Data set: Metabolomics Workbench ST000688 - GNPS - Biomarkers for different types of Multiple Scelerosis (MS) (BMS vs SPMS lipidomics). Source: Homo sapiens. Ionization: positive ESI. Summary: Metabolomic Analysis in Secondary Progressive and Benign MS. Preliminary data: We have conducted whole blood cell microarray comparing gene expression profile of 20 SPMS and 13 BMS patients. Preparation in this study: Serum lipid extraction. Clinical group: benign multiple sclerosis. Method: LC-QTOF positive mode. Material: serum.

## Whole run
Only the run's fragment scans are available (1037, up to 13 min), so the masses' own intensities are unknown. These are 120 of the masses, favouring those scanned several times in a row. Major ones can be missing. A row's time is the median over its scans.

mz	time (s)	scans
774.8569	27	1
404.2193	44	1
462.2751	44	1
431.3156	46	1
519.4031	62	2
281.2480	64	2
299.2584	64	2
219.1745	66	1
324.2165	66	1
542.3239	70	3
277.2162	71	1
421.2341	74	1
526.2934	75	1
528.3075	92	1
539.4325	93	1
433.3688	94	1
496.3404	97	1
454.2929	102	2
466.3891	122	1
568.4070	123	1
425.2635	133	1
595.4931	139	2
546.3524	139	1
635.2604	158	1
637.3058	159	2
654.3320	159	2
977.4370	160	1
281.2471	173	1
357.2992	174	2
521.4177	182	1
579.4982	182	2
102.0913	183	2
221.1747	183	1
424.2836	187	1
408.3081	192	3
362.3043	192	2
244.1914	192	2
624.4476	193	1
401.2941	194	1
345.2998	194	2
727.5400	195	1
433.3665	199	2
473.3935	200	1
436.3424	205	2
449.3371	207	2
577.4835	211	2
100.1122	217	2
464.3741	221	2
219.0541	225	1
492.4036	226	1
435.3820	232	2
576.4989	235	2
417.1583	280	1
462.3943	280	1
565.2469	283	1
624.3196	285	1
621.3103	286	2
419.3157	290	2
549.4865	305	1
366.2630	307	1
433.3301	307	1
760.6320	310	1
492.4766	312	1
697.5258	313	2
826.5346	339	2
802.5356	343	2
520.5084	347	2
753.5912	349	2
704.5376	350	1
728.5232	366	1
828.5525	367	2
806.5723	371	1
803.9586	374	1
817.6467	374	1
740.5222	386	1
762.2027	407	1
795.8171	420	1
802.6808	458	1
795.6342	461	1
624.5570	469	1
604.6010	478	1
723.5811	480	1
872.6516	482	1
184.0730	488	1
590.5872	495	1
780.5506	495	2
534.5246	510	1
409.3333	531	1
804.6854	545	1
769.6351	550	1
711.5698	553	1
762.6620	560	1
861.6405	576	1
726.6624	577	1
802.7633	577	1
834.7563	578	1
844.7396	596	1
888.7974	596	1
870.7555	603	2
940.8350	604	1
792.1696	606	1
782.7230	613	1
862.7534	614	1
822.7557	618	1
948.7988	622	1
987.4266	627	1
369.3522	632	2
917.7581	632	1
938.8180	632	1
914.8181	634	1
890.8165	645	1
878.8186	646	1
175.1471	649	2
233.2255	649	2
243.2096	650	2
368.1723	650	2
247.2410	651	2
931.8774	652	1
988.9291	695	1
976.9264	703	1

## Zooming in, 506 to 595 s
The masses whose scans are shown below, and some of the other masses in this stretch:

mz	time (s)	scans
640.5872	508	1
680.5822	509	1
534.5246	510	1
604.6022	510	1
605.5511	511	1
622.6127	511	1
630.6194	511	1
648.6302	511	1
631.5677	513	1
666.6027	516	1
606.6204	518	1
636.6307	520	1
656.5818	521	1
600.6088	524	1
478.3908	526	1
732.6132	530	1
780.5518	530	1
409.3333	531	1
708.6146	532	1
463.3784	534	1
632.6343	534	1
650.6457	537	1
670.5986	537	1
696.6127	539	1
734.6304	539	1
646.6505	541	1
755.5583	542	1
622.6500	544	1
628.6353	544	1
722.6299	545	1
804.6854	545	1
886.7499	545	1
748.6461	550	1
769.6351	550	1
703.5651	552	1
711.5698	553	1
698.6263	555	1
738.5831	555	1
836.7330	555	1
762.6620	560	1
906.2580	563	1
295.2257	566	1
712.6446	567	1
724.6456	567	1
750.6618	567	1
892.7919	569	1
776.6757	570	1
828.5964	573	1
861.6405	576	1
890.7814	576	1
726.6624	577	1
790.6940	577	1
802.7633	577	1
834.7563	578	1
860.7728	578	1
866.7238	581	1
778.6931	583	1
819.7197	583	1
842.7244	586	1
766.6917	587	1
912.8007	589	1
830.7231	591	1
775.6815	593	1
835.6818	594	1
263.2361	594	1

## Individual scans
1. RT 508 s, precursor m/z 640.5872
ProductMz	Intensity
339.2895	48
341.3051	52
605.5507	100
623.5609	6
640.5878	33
The fragments point to diacylglycerol: DG 18:0_18:1, C39H74O5, [M+NH4]+. Chain lengths come from the fragments; sn-positions and double-bond positions are open.
Assigned peaks:
  339.2895 = C21H39O3+
  341.3051 = C21H41O3+
  605.5507 = C39H73O4+ (H2O + NH3 lost)
  623.5609 = C39H75O5+ (NH3 lost)
  640.5878 = C39H78NO5+ precursor

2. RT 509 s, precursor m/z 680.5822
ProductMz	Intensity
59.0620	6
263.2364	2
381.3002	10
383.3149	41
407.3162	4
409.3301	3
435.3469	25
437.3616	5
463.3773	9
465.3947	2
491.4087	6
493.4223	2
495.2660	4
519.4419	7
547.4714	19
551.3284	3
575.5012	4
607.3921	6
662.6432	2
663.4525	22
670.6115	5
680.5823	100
Lipid: TG 38:2 (C41H74O6, [M+NH4]+).
Assigned peaks:
  263.2364 = C18H31O+
  381.3002 = C23H41O4+
  383.3149 = C23H43O4+
  407.3162 = C25H43O4+
  409.3301 = C25H45O4+
  435.3469 = C27H47O4+
  437.3616 = C27H49O4+
  463.3773 = C29H51O4+
  465.3947 = C29H53O4+
  491.4087 = C31H55O4+
  493.4223 = C31H57O4+
  519.4419 = C33H59O4+
  547.4714 = C35H63O4+
  575.5012 = C37H67O4+
  680.5823 = C41H78NO6+ precursor

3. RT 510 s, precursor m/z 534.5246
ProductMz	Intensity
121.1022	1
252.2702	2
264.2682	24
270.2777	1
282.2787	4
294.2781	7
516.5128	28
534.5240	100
Lipid: Cer 18:1;O2/17:0 (C35H69NO3, [M+H-H2O]+). Double-bond positions are not determined.
Assigned peaks:
  264.2682 = C18H34N+
  282.2787 = C18H36NO+
  294.2781 = C19H36NO+
  516.5128 = C35H66NO+ (H2O lost)
  534.5240 = C35H68NO2+ precursor

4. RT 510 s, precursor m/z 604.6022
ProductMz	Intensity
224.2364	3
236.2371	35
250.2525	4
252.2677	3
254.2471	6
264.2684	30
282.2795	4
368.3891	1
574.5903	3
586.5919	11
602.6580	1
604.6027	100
Ion formula C40H78NO2+; adduct and structure open. Estimated probability 0.99.
Assigned peaks:
  224.2364 = C15H30N+
  236.2371 = C16H30N+
  250.2525 = C17H32N+
  252.2677 = C17H34N+
  254.2471 = C16H32NO+
  264.2684 = C18H34N+
  282.2795 = C18H36NO+
  574.5903 = C39H76NO+ (CH2O lost)
  586.5919 = C40H76NO+ (H2O lost)
  604.6027 = C40H78NO2+ precursor

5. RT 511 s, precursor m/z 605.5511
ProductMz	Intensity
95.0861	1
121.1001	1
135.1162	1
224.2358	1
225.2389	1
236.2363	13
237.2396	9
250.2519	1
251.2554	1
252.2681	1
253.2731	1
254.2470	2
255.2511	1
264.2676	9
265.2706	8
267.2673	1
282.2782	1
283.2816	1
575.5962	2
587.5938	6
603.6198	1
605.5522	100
Low-mass fragments fit 135.1162 C10H15+, 95.0861 C7H11+.

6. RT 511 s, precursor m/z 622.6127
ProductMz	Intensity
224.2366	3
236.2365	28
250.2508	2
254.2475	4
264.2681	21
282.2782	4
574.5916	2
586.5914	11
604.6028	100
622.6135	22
Tentatively the lipid Cer 40:1;O2 (C40H79NO3, [M+H]+). Estimated probability 0.56.
Assigned peaks:
  236.2365 = C16H30N+
  264.2681 = C18H34N+
  586.5914 = C40H76NO+ (2 H2O lost)
  604.6028 = C40H78NO2+ (H2O lost)
  622.6135 = C40H80NO3+ precursor

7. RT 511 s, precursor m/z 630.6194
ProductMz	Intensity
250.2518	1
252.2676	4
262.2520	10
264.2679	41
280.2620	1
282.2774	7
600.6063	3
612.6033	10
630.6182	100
Ion formula C42H80NO2+; adduct and structure open. Estimated probability 1.00. Likely class: Sphingolipids.
Assigned peaks:
  252.2676 = C17H34N+
  262.2520 = C18H32N+
  264.2679 = C18H34N+
  282.2774 = C18H36NO+
  600.6063 = C41H78NO+ (CH2O lost)
  612.6033 = C42H78NO+ (H2O lost)
  630.6182 = C42H80NO2+ precursor

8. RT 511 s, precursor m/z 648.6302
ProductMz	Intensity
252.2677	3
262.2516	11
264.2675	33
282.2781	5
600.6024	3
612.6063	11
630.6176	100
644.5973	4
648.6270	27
Level 3: Cer 42:2;O2 | C42H81NO3 | [M+H]+. Sum composition; the individual chains are not resolved.
Assigned peaks:
  262.2516 = C18H32N+
  264.2675 = C18H34N+
  282.2781 = C18H36NO+
  612.6063 = C42H78NO+ (2 H2O lost)
  630.6176 = C42H80NO2+ (H2O lost)
  648.6270 = C42H82NO3+ precursor

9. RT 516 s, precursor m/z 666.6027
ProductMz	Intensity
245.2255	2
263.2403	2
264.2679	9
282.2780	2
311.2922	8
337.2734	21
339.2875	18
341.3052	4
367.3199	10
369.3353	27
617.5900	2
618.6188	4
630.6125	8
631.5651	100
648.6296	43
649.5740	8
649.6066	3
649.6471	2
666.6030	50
DG 38:2, C41H76O5, [M+NH4]+; diacylglycerol by its class-specific fragments.
Assigned peaks:
  264.2679 = C18H34N+
  311.2922 = C20H39O2+
  337.2734 = C21H37O3+
  339.2875 = C21H39O3+
  341.3052 = C21H41O3+
  367.3199 = C23H43O3+
  369.3353 = C23H45O3+
  631.5651 = C41H75O4+ (H2O + NH3 lost)
  649.5740 = C41H77O5+ (NH3 lost)
  666.6030 = C41H80NO5+ precursor

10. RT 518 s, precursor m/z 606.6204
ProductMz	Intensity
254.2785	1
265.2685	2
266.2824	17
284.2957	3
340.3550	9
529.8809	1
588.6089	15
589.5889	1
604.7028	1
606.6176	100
Ion formula C40H80NO2+; adduct and structure open. Estimated probability 0.99.
Assigned peaks:
  266.2824 = C18H36N+
  284.2957 = C18H38NO+
  340.3550 = C22H46NO+
  588.6089 = C40H78NO+ (H2O lost)
  589.5889 = C40H77O2+ (NH3 lost)
  606.6176 = C40H80NO2+ precursor

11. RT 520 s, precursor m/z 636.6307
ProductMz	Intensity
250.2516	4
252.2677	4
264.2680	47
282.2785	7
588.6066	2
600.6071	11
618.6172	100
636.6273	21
The fragments point to ceramide: Cer 18:1;O2/23:0, C41H81NO3, [M+H]+.
Assigned peaks:
  250.2516 = C17H32N+
  252.2677 = C17H34N+
  264.2680 = C18H34N+
  282.2785 = C18H36NO+
  600.6071 = C41H78NO+ (2 H2O lost)
  618.6172 = C41H80NO2+ (H2O lost)
  636.6273 = C41H82NO3+ precursor

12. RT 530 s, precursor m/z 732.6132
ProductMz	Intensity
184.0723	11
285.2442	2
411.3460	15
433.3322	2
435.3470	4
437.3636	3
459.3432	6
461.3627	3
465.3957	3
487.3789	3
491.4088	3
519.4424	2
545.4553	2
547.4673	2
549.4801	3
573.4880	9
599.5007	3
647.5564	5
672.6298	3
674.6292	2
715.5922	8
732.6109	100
The ion is best explained as C45H82NO6+.
Assigned peaks:
  411.3460 = C25H47O4+
  433.3322 = C27H45O4+
  435.3470 = C27H47O4+
  437.3636 = C27H49O4+
  459.3432 = C29H47O4+
  461.3627 = C29H49O4+
  465.3957 = C29H53O4+
  487.3789 = C31H51O4+
  491.4088 = C31H55O4+
  519.4424 = C33H59O4+
  545.4553 = C35H61O4+
  547.4673 = C35H63O4+
  573.4880 = C37H65O4+
  599.5007 = C39H67O4+
  647.5564 = C41H75O5+ (C4H7NO lost)
  732.6109 = C45H82NO6+ precursor

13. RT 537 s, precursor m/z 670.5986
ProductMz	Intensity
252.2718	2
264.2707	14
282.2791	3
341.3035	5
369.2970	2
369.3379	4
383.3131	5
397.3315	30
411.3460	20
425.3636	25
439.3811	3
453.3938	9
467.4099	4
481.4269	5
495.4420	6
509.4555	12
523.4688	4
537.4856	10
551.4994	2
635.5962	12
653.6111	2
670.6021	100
triacylglycerol; TG 37:0; C40H76O6; [M+NH4]+.
Assigned peaks:
  282.2791 = C18H36NO+
  341.3035 = C21H41O3+
  369.2970 = C22H41O4+
  369.3379 = C23H45O3+
  383.3131 = C23H43O4+
  397.3315 = C24H45O4+
  411.3460 = C25H47O4+
  425.3636 = C26H49O4+
  453.3938 = C28H53O4+
  467.4099 = C29H55O4+
  481.4269 = C30H57O4+
  495.4420 = C31H59O4+
  509.4555 = C32H61O4+
  523.4688 = C33H63O4+
  537.4856 = C34H65O4+
  551.4994 = C35H67O4+
  670.6021 = C40H80NO6+ precursor

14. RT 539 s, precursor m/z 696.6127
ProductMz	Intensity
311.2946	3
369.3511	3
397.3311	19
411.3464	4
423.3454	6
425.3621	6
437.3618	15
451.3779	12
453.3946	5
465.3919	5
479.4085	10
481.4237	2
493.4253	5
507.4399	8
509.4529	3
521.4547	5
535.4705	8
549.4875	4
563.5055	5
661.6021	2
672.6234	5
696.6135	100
Ion formula C42H82NO6+; adduct and structure open. Estimated probability 1.00.
Assigned peaks:
  311.2946 = C20H39O2+
  369.3511 = C27H45+
  397.3311 = C24H45O4+
  411.3464 = C25H47O4+
  423.3454 = C26H47O4+
  425.3621 = C26H49O4+
  437.3618 = C27H49O4+
  451.3779 = C28H51O4+
  453.3946 = C28H53O4+
  465.3919 = C29H53O4+
  479.4085 = C30H55O4+
  481.4237 = C30H57O4+
  493.4253 = C31H57O4+
  507.4399 = C32H59O4+
  509.4529 = C32H61O4+
  521.4547 = C33H61O4+
  535.4705 = C34H63O4+
  549.4875 = C35H65O4+
  661.6021 = C42H79NO4+•
  696.6135 = C42H82NO6+ precursor

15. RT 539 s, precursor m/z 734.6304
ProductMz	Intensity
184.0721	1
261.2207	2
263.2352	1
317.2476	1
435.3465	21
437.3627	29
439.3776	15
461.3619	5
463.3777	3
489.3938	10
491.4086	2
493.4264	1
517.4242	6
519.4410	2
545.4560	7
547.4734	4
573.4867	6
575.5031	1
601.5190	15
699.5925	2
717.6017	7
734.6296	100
Lipid: TG 42:3 (C45H80O6, [M+NH4]+). Sum composition; the individual chains are not resolved.
Assigned peaks:
  261.2207 = C18H29O+
  435.3465 = C27H47O4+
  437.3627 = C27H49O4+
  439.3776 = C27H51O4+
  461.3619 = C29H49O4+
  463.3777 = C29H51O4+
  489.3938 = C31H53O4+
  491.4086 = C31H55O4+
  517.4242 = C33H57O4+
  519.4410 = C33H59O4+
  545.4560 = C35H61O4+
  547.4734 = C35H63O4+
  573.4867 = C37H65O4+
  601.5190 = C39H69O4+
  699.5925 = C45H79O5+ (H2O + NH3 lost)
  717.6017 = C45H81O6+ (NH3 lost)
  734.6296 = C45H84NO6+ precursor

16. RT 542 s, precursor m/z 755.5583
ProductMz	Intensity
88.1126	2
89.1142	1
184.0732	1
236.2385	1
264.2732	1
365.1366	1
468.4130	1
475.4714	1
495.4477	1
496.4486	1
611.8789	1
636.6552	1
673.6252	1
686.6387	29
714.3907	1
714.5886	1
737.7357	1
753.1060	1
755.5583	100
Comes out with scan 15, and the two masses fit one molecule, C45H80O6, as [M+NH4]+ there and [M+K]+ here. That would make the ion C45H80KO6+.

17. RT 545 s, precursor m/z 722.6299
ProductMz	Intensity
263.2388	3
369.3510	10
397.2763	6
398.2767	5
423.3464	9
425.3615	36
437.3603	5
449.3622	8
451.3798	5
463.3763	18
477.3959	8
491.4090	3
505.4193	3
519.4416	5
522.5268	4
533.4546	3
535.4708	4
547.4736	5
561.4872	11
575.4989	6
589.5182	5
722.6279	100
Level 3: TG 41:2 | C44H80O6 | [M+NH4]+. Sum composition; the individual chains are not resolved.
Assigned peaks:
  369.3510 = C27H45+
  423.3464 = C26H47O4+
  425.3615 = C26H49O4+
  437.3603 = C27H49O4+
  449.3622 = C28H49O4+
  451.3798 = C28H51O4+
  463.3763 = C29H51O4+
  477.3959 = C30H53O4+
  491.4090 = C31H55O4+
  519.4416 = C33H59O4+
  522.5268 = C34H68NO2+
  533.4546 = C34H61O4+
  535.4708 = C34H63O4+
  547.4736 = C35H63O4+
  561.4872 = C36H65O4+
  575.4989 = C37H67O4+
  589.5182 = C38H69O4+
  722.6279 = C44H84NO6+ precursor

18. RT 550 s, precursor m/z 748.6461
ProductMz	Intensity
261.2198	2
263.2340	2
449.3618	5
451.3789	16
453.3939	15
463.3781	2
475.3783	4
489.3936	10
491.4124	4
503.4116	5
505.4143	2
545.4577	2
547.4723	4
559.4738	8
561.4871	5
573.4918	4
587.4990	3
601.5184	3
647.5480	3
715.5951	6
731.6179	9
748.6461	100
The ion is best explained as C46H86NO6+.
Assigned peaks:
  261.2198 = C18H29O+
  449.3618 = C28H49O4+
  451.3789 = C28H51O4+
  453.3939 = C28H53O4+
  463.3781 = C29H51O4+
  475.3783 = C30H51O4+
  489.3936 = C31H53O4+
  491.4124 = C31H55O4+
  503.4116 = C32H55O4+
  545.4577 = C35H61O4+
  547.4723 = C35H63O4+
  559.4738 = C36H63O4+
  561.4871 = C36H65O4+
  587.4990 = C38H67O4+
  601.5184 = C39H69O4+
  647.5480 = C40H73NO5+•
  731.6179 = C46H83O6+ (NH3 lost)
  748.6461 = C46H86NO6+ precursor

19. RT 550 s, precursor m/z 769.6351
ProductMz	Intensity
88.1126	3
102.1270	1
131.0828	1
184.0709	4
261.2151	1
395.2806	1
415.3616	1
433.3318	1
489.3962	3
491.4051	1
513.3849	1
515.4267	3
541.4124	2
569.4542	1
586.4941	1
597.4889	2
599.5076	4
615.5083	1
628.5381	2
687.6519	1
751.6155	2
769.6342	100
Low-mass fragments fit 102.1270 C6H16N+, 88.1126 C5H14N+.

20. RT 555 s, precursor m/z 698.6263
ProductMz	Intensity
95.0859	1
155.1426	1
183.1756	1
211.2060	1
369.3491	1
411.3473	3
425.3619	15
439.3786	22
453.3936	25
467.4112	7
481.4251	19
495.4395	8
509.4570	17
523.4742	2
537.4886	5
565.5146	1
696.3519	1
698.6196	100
triacylglycerol; TG 39:0; C42H80O6; [M+NH4]+. Sum composition; the individual chains are not resolved.
Assigned peaks:
  211.2060 = C14H27O+
  411.3473 = C25H47O4+
  425.3619 = C26H49O4+
  439.3786 = C27H51O4+
  453.3936 = C28H53O4+
  467.4112 = C29H55O4+
  481.4251 = C30H57O4+
  495.4395 = C31H59O4+
  509.4570 = C32H61O4+
  523.4742 = C33H63O4+
  537.4886 = C34H65O4+

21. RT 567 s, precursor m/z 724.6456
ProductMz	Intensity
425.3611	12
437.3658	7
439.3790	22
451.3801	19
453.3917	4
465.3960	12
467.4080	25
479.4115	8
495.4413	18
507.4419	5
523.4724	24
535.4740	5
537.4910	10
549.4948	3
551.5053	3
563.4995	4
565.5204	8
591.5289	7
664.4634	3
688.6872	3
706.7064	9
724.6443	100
Lipid: TG 41:1 (C44H82O6, [M+NH4]+).
Assigned peaks:
  425.3611 = C26H49O4+
  439.3790 = C27H51O4+
  451.3801 = C28H51O4+
  453.3917 = C28H53O4+
  465.3960 = C29H53O4+
  467.4080 = C29H55O4+
  479.4115 = C30H55O4+
  495.4413 = C31H59O4+
  507.4419 = C32H59O4+
  523.4724 = C33H63O4+
  535.4740 = C34H63O4+
  537.4910 = C34H65O4+
  551.5053 = C35H67O4+
  563.4995 = C36H67O4+
  565.5204 = C36H69O4+
  724.6443 = C44H86NO6+ precursor

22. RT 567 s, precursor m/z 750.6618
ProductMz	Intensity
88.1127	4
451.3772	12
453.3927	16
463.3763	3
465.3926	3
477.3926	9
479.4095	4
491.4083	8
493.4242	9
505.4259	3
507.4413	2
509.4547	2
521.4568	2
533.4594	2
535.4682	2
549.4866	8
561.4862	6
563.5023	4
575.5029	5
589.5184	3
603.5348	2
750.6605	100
Ion formula C46H88NO6+; adduct and structure open. Estimated probability 0.99. Likely class: Glycerolipids.
Assigned peaks:
  451.3772 = C28H51O4+
  453.3927 = C28H53O4+
  463.3763 = C29H51O4+
  465.3926 = C29H53O4+
  477.3926 = C30H53O4+
  479.4095 = C30H55O4+
  491.4083 = C31H55O4+
  493.4242 = C31H57O4+
  505.4259 = C32H57O4+
  507.4413 = C32H59O4+
  509.4547 = C32H61O4+
  521.4568 = C33H61O4+
  533.4594 = C34H61O4+
  535.4682 = C34H63O4+
  549.4866 = C35H65O4+
  561.4862 = C36H65O4+
  563.5023 = C36H67O4+
  575.5029 = C37H67O4+
  589.5184 = C38H69O4+
  603.5348 = C39H71O4+
  750.6605 = C46H88NO6+ precursor

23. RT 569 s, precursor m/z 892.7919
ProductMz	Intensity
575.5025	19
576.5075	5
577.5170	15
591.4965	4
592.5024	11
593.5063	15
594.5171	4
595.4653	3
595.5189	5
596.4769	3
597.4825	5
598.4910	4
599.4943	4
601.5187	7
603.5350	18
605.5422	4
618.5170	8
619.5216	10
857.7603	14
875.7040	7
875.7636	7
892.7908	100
Ion formula C55H106NO7+; adduct and structure open. Estimated probability 0.97. Likely class: Glycerolipids. This scan alone may not settle the call.
Assigned peaks:
  575.5025 = C37H67O4+
  577.5170 = C37H69O4+
  591.4965 = C37H67O5+
  592.5024 = C37H68O5+•
  603.5350 = C39H71O4+
  618.5170 = C39H70O5+•
  857.7603 = C55H101O6+ (H2O + NH3 lost)
  875.7636 = C55H103O7+ (NH3 lost)
  892.7908 = C55H106NO7+ precursor

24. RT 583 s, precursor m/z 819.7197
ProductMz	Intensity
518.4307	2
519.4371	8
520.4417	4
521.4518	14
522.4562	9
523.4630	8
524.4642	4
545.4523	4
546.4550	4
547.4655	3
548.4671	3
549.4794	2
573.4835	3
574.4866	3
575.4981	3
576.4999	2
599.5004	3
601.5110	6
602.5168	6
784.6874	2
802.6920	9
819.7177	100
Ion formula C50H95N2O6+; adduct and structure open. Another ion of the same compound would help confirm this. Estimated probability 0.92.
Assigned peaks:
  521.4518 = C28H61N2O6+
  524.4642 = C32H62NO4+
  546.4550 = C34H60NO4+
  547.4655 = C30H63N2O6+
  548.4671 = C34H62NO4+
  549.4794 = C30H65N2O6+
  575.4981 = C32H67N2O6+
  576.4999 = C36H66NO4+
  599.5004 = C34H67N2O6+
  601.5110 = C34H69N2O6+
  602.5168 = C38H68NO4+
  802.6920 = C50H92NO6+ (NH3 lost)
  819.7177 = C50H95N2O6+ precursor

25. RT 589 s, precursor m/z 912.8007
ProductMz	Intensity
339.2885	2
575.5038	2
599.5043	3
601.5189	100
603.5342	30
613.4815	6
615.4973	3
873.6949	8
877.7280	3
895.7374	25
Ion C58H106NO6+, likely [M+NH4]+ of C58H102O6; structure open. Estimated probability 0.98. Likely class: Glycerolipids.
Assigned peaks:
  601.5189 = C39H69O4+
  603.5342 = C39H71O4+
  613.4815 = C39H65O5+

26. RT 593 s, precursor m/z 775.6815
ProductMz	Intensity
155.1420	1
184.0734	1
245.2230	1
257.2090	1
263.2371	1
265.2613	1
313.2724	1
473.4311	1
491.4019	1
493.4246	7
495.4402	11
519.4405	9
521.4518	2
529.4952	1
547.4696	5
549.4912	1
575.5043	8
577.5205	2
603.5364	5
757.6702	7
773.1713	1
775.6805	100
Ion C49H91O6+, likely [M+H]+ of C49H90O6; structure open. Estimated probability 0.99.
Assigned peaks:
  155.1420 = C10H19O+
  257.2090 = C15H29O3+
  263.2371 = C18H31O+
  313.2724 = C19H37O3+
  493.4246 = C31H57O4+
  495.4402 = C31H59O4+
  519.4405 = C33H59O4+
  529.4952 = C36H65O2+
  547.4696 = C35H63O4+
  575.5043 = C37H67O4+
  577.5205 = C37H69O4+
  603.5364 = C39H71O4+
  757.6702 = C49H89O5+ (H2O lost)
  775.6805 = C49H91O6+ precursor

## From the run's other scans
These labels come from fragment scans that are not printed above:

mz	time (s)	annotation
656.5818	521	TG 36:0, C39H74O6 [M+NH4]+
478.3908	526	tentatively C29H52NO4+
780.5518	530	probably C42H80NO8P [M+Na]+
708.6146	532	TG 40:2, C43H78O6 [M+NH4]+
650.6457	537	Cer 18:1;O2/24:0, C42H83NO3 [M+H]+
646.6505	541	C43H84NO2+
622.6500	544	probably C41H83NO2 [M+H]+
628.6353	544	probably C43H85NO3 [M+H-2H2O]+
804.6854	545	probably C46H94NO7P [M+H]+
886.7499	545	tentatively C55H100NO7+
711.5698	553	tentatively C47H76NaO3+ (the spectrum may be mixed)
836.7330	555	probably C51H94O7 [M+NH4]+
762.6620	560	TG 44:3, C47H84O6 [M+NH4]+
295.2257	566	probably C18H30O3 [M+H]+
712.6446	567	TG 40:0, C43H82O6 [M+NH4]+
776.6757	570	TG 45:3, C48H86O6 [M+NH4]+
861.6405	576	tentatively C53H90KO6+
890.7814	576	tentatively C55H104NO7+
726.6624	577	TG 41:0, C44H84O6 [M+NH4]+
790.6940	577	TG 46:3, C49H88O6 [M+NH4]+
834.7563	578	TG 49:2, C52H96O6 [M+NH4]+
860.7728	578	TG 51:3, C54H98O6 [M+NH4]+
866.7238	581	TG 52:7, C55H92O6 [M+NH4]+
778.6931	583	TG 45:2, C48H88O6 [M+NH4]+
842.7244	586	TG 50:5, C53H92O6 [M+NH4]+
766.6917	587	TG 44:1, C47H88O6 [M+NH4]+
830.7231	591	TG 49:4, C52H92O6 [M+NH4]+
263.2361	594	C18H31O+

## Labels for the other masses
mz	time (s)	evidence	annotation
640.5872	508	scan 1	DG 18:0_18:1, C39H74O5 [M+NH4]+
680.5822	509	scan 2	TG 38:2, C41H74O6 [M+NH4]+
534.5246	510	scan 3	Cer 18:1;O2/17:0, C35H69NO3 [M+H-H2O]+
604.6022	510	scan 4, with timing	probably [M+H-H2O]+ of the molecule that gives 622.6127 (tentatively Cer 40:1;O2)
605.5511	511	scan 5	no label
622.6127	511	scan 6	tentatively Cer 40:1;O2, C40H79NO3 [M+H]+
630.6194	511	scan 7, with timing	probably [M+H-H2O]+ of the molecule that gives 648.6302 (Cer 42:2;O2)
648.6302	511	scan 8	Cer 42:2;O2, C42H81NO3 [M+H]+
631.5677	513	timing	probably [M+H-H2O]+ of the molecule that gives 666.6027 (DG 38:2)
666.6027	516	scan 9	DG 38:2, C41H76O5 [M+NH4]+
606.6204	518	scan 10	C40H80NO2+
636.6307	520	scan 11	Cer 18:1;O2/23:0, C41H81NO3 [M+H]+
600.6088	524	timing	probably [M+H-2H2O]+ of the molecule that gives 636.6307 (Cer 18:1;O2/23:0)
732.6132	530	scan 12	C45H82NO6+
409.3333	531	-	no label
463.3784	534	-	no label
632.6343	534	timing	probably [M+H-H2O]+ of the molecule that gives 650.6457 (Cer 18:1;O2/24:0)
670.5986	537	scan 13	TG 37:0, C40H76O6 [M+NH4]+
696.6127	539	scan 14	C42H82NO6+
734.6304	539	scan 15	TG 42:3, C45H80O6 [M+NH4]+
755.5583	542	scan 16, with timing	probably [M+K]+ of the molecule that gives 734.6304 (TG 42:3)
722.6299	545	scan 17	TG 41:2, C44H80O6 [M+NH4]+
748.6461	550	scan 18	C46H86NO6+
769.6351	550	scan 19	no label
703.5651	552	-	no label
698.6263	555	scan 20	TG 39:0, C42H80O6 [M+NH4]+
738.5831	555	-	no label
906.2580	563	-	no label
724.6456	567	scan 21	TG 41:1, C44H82O6 [M+NH4]+
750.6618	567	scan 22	C46H88NO6+
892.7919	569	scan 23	probably C55H106NO7+
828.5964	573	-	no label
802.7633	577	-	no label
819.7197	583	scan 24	probably C50H95N2O6+
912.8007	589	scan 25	probably C58H102O6 [M+NH4]+
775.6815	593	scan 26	probably C49H90O6 [M+H]+
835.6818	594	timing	probably [M+Na]+ of the molecule that gives 830.7231 (TG 49:4)

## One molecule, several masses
- At 511 s, 2 masses probably come from one molecule, tentatively Cer 40:1;O2 (C40H79NO3): 622.6127 [M+H]+ and 604.6022 [M+H-H2O]+.
- At 511 s, 2 masses probably come from one molecule, Cer 42:2;O2 (C42H81NO3): 648.6302 [M+H]+ and 630.6194 [M+H-H2O]+.
- At 516 s, 2 masses probably come from one molecule, DG 38:2 (C41H76O5): 666.6027 [M+NH4]+ and 631.5677 [M+H-H2O]+.
- At 520 s, 2 masses probably come from one molecule, Cer 18:1;O2/23:0 (C41H81NO3): 636.6307 [M+H]+ and 600.6088 [M+H-2H2O]+.
- At 537 s, 2 masses probably come from one molecule, Cer 18:1;O2/24:0 (C42H83NO3): 650.6457 [M+H]+ and 632.6343 [M+H-H2O]+.
- At 539 s, 2 masses probably come from one molecule, TG 42:3 (C45H80O6): 734.6304 [M+NH4]+ and 755.5583 [M+K]+.
- At 591 s, 2 masses probably come from one molecule, TG 49:4 (C52H92O6): 830.7231 [M+NH4]+ and 835.6818 [M+Na]+.